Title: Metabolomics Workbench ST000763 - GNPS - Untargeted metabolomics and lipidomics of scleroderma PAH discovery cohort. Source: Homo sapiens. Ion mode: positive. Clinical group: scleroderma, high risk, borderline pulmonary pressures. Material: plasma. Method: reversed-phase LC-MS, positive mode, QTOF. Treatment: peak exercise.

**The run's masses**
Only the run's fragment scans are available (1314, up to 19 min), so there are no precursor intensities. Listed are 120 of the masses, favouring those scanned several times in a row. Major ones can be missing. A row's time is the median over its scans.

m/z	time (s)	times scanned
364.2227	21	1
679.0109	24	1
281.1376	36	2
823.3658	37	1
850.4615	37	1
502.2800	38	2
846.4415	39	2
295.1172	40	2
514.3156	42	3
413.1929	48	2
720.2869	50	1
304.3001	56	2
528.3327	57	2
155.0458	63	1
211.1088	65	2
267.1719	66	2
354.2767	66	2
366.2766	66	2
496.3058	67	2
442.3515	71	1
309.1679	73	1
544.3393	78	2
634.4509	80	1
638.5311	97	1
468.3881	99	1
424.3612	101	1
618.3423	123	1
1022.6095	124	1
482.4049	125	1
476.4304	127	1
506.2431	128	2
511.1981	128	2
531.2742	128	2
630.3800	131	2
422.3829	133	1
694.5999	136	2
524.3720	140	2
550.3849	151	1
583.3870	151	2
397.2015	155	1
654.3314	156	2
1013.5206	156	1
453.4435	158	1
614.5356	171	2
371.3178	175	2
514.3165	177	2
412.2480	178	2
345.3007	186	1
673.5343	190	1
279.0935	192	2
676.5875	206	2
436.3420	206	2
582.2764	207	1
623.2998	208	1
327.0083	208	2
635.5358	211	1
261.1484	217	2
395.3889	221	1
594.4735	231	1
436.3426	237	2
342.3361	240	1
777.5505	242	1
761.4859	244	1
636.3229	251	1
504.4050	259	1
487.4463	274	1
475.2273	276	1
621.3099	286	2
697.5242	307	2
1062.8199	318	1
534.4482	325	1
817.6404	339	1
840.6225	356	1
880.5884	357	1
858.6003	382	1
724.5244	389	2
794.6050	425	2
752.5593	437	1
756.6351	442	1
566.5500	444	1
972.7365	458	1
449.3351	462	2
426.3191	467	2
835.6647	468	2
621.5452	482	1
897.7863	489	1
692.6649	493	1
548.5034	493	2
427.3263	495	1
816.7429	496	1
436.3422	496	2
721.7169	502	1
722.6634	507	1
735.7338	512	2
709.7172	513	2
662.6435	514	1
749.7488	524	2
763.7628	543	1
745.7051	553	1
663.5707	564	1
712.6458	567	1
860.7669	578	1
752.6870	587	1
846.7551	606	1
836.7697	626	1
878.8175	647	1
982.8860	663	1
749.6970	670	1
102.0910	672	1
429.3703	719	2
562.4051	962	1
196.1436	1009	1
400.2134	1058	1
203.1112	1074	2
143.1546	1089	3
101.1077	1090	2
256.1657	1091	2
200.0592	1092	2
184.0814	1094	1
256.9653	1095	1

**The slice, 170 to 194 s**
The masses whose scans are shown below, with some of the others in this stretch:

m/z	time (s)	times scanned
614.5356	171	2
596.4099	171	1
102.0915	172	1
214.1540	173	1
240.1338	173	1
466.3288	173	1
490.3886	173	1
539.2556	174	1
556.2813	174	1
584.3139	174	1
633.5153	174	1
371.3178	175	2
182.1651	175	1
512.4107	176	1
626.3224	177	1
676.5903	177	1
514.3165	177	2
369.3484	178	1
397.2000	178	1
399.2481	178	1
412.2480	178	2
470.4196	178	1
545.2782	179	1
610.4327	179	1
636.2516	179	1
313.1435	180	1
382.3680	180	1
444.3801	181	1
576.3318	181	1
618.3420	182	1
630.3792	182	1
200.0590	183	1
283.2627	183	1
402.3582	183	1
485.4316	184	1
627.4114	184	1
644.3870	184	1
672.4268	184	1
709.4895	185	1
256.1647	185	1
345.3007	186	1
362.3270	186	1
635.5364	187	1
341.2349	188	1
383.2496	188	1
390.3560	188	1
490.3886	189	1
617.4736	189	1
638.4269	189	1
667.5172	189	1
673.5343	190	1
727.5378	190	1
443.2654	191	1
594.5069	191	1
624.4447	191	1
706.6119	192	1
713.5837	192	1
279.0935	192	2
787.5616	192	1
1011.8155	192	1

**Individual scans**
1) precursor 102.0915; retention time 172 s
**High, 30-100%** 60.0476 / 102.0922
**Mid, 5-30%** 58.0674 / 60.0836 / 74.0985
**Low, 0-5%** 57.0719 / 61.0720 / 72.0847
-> Best ion formula, uncertain: C5H12NO+.

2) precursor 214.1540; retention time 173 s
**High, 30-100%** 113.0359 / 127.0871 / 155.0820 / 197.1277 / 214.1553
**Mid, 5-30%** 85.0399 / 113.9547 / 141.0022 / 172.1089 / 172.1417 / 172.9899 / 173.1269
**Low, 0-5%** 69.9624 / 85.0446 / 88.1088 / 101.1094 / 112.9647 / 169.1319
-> Best ion formula, uncertain: C10H20N3O2+. This scan alone may not settle the call. Estimated probability 0.80.
Annotated peaks:
- 214.1553 precursor
- 197.1277 C10H17N2O2+ loss of NH3
- 172.1089 C7H14N3O2+ loss of C3H6
- 155.0820 C7H11N2O2+ loss of C3H9N
- 127.0871 C6H11N2O+ loss of C4H9NO
- 85.0399 C3H5N2O+

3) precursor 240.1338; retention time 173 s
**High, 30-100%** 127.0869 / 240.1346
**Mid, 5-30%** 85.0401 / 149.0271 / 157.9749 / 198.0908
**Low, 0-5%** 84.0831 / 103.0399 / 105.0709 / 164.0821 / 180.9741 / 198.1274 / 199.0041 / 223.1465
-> Low-mass fragments fit 105.0709 C8H9+, 85.0401 C3H5N2O+. Formula: undetermined. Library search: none.

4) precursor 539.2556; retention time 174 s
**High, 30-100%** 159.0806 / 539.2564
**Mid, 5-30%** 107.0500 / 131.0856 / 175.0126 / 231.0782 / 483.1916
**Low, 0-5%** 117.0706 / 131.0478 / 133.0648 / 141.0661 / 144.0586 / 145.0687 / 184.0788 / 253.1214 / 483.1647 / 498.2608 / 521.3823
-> Precursor loses C4H8 to 483.1916. Low-mass fragments fit 131.0856 C10H11+, 107.0500 C7H7O+. Formula: undetermined. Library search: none.

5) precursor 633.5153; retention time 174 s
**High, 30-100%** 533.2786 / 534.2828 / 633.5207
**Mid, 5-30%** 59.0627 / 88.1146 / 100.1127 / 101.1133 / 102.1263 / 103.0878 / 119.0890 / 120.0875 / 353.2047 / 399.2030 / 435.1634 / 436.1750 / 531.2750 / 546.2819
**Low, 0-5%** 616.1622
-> Low-mass fragments fit 103.0878 C4H11N2O+, 100.1127 C6H14N+. Formula: undetermined. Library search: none.

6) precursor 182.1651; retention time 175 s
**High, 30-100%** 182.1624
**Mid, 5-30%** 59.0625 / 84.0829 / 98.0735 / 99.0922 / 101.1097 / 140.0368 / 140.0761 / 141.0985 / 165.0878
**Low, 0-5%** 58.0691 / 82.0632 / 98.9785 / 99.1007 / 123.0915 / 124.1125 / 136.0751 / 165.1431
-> Precursor loses C3H9N to 123.0915. Low-mass fragments fit 124.1125 C8H14N+, 123.0915 C7H11N2+, 99.0922 C5H11N2+. Formula: undetermined. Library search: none.

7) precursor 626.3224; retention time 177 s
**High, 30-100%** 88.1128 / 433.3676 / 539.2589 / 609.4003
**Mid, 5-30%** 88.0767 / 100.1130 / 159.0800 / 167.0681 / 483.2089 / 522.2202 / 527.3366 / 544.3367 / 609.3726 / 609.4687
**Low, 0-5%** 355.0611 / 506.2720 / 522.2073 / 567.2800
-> Low-mass fragments fit 100.1130 C6H14N+, 88.1128 C5H14N+, 88.0767 C4H10NO+. Formula: undetermined. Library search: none.

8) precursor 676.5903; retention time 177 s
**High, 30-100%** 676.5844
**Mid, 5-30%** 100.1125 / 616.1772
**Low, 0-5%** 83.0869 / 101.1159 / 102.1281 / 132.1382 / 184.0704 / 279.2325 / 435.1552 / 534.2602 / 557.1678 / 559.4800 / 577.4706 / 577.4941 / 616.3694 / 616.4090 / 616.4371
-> Low-mass fragments fit 132.1382 C7H18NO+, 102.1281 C6H16N+, 100.1125 C6H14N+. Formula: undetermined. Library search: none.

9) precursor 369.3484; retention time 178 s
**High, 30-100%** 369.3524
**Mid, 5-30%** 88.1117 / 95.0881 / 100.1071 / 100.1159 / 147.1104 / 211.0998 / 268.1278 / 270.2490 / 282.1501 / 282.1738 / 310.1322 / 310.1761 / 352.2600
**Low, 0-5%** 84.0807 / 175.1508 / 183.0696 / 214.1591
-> Low-mass fragments fit 88.1117 C5H14N+, 84.0807 C5H10N+. Possible markers: 84.0807 (lysine or pipecolate immonium). Formula: undetermined. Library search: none.

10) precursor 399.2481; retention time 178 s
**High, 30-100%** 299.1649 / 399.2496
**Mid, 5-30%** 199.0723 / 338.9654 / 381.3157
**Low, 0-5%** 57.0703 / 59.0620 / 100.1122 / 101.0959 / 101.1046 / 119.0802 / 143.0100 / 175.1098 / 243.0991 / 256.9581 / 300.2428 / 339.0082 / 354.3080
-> [M+H]+ of C18H39O7P, probably Tri(butoxyethyl)phosphate, CCCCOCCOP(=O)(OCCOCCCC)OCCOCCCC.

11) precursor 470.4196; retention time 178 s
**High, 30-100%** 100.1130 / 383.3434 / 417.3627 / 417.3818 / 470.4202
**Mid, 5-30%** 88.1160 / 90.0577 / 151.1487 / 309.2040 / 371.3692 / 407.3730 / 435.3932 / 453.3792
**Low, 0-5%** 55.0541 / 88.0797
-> Best ion formula, uncertain: C28H56NO4+.

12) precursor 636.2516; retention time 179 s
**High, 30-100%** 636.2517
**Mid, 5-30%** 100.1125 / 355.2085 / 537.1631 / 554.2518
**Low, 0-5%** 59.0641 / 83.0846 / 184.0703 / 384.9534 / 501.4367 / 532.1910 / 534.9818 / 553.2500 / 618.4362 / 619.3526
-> Low-mass fragments fit 100.1125 C6H14N+, 83.0846 C6H11+. Formula: undetermined. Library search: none.

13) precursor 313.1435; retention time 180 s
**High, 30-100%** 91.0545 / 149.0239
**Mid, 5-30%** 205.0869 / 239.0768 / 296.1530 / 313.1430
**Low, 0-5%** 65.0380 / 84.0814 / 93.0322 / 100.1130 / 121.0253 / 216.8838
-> [M+H]+ of C19H20O4; probably Benzyl butyl phthalate, CCCCOC(=O)c1ccccc1C(=O)OCc1ccccc1 or a near isomer. Estimated probability 0.81.
Annotated peaks:
- 313.1430 precursor
- 205.0869 C12H13O3+
- 149.0239 C8H5O3+
- 91.0545 C7H7+
Chance of each structure for C19H20O4 [M+H]+:
- 45% Benzyl butyl phthalate, CCCCOC(=O)c1ccccc1C(=O)OCc1ccccc1
- 55% something else

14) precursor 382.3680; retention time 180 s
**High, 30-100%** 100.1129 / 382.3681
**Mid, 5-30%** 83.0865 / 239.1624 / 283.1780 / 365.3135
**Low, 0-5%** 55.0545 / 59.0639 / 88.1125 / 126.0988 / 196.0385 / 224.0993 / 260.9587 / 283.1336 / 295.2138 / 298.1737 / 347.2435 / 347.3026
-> Best ion formula, uncertain: C24H48NO2+. This scan alone may not settle the call. Estimated probability 0.73.
Annotated peaks:
- 382.3681 precursor
- 100.1129 C6H14N+
- 83.0865 C6H11+

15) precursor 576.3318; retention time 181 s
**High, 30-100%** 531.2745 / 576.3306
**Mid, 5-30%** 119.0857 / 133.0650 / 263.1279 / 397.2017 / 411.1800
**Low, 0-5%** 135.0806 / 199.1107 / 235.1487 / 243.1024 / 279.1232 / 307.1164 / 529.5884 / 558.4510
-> Precursor loses C2H7N to 531.2745. Low-mass fragments fit 119.0857 C9H11+. Formula candidates: C35H46NO6+ 0.19; C28H51NO9P+ 0.09. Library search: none.

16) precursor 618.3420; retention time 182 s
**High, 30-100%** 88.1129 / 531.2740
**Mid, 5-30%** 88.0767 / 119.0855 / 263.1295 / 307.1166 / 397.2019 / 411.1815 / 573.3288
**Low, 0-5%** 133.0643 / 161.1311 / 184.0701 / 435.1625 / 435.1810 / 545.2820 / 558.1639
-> Low-mass fragments fit 119.0855 C9H11+, 88.1129 C5H14N+, 88.0767 C4H10NO+. Formula: undetermined. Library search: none.

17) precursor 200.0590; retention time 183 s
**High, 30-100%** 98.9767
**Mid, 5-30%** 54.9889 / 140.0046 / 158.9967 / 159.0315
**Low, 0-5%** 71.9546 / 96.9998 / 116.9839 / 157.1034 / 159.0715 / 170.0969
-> Likely calcium adduct ion: CaC7H14NO3+. Estimated probability 0.58.

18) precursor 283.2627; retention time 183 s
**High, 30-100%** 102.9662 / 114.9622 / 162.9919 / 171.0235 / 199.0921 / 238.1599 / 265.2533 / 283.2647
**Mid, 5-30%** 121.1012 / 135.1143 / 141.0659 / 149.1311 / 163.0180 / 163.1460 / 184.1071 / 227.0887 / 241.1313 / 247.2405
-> Precursor loses H2O to 265.2533, 2 H2O to 247.2405. Formula: undetermined. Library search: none.

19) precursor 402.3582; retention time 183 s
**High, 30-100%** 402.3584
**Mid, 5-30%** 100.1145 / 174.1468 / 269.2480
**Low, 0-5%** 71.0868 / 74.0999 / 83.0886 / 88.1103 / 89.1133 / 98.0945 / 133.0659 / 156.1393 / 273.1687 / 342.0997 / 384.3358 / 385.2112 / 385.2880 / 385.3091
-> Best ion formula, uncertain: C23H48NO4+. This scan alone may not settle the call.

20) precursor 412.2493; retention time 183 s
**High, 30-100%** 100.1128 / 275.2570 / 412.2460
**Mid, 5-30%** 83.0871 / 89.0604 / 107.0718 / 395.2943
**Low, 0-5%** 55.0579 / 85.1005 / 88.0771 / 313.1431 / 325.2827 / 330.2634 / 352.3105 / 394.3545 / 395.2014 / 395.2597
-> Low-mass fragments fit 100.1128 C6H14N+, 89.0604 C4H9O2+. Formula: undetermined. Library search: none.

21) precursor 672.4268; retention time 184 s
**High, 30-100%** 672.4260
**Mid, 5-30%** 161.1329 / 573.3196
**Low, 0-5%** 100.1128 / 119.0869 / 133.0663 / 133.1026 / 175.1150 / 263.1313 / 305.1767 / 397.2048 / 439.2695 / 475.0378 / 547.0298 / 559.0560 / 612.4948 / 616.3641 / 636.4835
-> Precursor loses C4H8 to 616.3641. Low-mass fragments fit 161.1329 C12H17+, 100.1128 C6H14N+. Formula: undetermined. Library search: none.

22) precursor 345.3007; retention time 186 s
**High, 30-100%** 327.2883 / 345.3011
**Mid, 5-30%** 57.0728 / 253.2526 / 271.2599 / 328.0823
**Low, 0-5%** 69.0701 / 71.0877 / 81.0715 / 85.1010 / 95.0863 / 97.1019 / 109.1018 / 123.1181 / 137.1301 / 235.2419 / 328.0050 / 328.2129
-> Tentatively the lipid MG 17:0 (C20H40O4, [M+H]+). Estimated probability 0.62.
Annotated peaks:
- 345.3011 precursor
- 327.2883 C20H39O3+ loss of H2O
- 253.2526 C17H33O+ loss of C3H8O3
- 95.0863 C7H11+

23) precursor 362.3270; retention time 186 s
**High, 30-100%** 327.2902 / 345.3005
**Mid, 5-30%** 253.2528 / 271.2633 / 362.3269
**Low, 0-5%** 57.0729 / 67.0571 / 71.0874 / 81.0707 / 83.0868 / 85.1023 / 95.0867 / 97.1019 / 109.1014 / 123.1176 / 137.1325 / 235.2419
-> Comes out with scan 22, and the two masses fit one molecule, C20H40O4, as [M+H]+ there and [M+NH4]+ here. Likely the lipid MG 17:0 (C20H40O4, [M+NH4]+). Estimated probability 0.83.
Annotated peaks:
- 362.3269 precursor
- 345.3005 C20H41O4+ loss of NH3
- 327.2902 C20H39O3+ loss of H2O + NH3
- 271.2633 C17H35O2+ loss of C3H9NO2
- 253.2528 C17H33O+
- 95.0867 C7H11+

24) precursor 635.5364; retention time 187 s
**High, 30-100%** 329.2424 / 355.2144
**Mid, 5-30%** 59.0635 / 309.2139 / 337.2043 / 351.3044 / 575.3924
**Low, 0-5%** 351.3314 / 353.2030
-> Best ion formula, uncertain: C38H71N2O5+. This ion alone may not settle the call.

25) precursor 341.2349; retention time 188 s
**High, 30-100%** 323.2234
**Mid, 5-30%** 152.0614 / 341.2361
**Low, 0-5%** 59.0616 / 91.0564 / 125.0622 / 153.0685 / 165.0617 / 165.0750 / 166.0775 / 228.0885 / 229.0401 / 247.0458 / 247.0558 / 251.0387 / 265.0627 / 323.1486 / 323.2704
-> Likely calcium adduct ion: CaC18H37O3+. Estimated probability 0.53.

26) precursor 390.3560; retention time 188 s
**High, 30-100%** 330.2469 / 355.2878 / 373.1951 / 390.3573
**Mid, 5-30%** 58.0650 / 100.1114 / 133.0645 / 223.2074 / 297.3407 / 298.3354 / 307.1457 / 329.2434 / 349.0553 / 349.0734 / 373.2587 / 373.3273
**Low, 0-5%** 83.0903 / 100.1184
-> Low-mass fragments fit 100.1114 C6H14N+, 58.0650 C3H8N+. Formula: undetermined. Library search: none.

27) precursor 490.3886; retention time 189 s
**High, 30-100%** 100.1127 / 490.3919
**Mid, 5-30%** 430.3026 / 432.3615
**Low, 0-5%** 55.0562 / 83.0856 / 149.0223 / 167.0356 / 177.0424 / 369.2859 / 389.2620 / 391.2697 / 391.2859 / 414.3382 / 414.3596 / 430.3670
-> Ion C30H52NO4+, likely [M+H]+ of C30H51NO4; structure open. Estimated probability 0.83.
Annotated peaks:
- 490.3919 precursor
- 432.3615 C28H48O3+•
- 414.3596 C24H48NO4+ loss of C6H4
- 414.3382 C27H44NO2+ loss of C3H8O2
- 391.2859 C24H39O4+ loss of C6H13N
- 100.1127 C6H14N+
- 83.0856 C6H11+

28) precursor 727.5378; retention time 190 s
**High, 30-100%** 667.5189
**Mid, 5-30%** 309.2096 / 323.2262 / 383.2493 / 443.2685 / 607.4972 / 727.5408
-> Precursor loses C2H4O2 to 667.5189. Formula candidates: C40H76N2O7P+ 0.28. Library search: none.

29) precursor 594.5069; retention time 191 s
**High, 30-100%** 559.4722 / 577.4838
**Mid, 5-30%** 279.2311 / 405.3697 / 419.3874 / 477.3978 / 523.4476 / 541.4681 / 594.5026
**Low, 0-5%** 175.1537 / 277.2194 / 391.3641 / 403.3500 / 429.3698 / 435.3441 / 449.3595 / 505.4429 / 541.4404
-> Ion C36H68NO5+, likely [M+NH4]+ of C36H64O5; structure open. Estimated probability 0.86.
Annotated peaks:
- 577.4838 C36H65O5+ loss of NH3
- 559.4722 C36H63O4+ loss of H2O + NH3
- 505.4429 C36H57O+
- 419.3874 C28H51O2+
- 279.2311 C18H31O2+

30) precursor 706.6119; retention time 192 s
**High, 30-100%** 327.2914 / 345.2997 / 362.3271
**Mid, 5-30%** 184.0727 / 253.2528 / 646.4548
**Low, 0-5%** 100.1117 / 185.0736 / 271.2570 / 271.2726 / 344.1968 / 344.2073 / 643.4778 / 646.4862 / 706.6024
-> Formula candidates: C40H85NO6P+ 0.66. If right, neutral C40H84NO6P, [M+H]+. If C40H85NO6P+: fragment formulas: 327.2914 C20H39O3+, 253.2528 C17H33O+, 184.0727 C5H15NO4P+. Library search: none.

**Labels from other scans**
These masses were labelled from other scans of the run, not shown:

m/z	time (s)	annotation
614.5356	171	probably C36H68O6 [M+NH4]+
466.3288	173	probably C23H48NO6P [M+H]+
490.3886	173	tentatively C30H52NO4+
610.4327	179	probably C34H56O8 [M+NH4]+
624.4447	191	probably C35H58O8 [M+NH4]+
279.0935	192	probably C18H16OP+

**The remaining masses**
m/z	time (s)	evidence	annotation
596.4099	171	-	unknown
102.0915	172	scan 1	tentatively C5H12NO+
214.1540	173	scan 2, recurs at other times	tentatively C10H20N3O2+ (perhaps background, or a peak's tail)
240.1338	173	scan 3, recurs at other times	unknown (perhaps background, or a peak's tail)
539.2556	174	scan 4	unknown
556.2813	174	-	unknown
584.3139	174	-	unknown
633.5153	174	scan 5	unknown
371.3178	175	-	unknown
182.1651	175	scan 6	unknown
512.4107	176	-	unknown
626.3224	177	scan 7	unknown
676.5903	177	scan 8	unknown
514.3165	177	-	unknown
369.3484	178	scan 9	unknown
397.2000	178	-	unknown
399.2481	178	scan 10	likely Tri(butoxyethyl)phosphate, C18H39O7P [M+H]+, usually a lab contaminant
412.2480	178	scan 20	unknown
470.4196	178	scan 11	tentatively C28H56NO4+
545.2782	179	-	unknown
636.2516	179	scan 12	unknown
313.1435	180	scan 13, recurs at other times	likely Benzyl butyl phthalate or an isomer, C19H20O4 [M+H]+, usually a lab contaminant (perhaps background, or a peak's tail)
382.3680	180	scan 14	tentatively C24H48NO2+
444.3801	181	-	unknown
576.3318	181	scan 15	unknown
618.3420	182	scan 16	unknown
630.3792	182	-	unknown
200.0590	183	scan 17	probably a calcium adduct ion
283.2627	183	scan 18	unknown
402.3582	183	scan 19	tentatively C23H48NO4+
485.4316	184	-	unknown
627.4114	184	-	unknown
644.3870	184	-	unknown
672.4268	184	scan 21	unknown
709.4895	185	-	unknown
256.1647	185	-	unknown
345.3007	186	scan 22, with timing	probably [M+H]+ of the molecule that gives 362.3270 (likely MG 17:0)
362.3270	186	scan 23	likely MG 17:0, C20H40O4 [M+NH4]+
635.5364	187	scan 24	tentatively C38H71N2O5+
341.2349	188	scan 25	probably a calcium adduct ion
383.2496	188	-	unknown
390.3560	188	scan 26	unknown
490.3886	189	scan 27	probably C30H51NO4 [M+H]+
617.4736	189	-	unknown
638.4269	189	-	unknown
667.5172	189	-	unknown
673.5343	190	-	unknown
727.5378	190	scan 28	unknown
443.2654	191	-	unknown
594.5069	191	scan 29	probably C36H64O5 [M+NH4]+
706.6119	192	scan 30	unknown
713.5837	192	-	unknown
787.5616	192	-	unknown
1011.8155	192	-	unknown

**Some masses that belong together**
- At 186 s, 2 masses probably come from one molecule, likely MG 17:0 (C20H40O4): 362.3270 [M+NH4]+ and 345.3007 [M+H]+.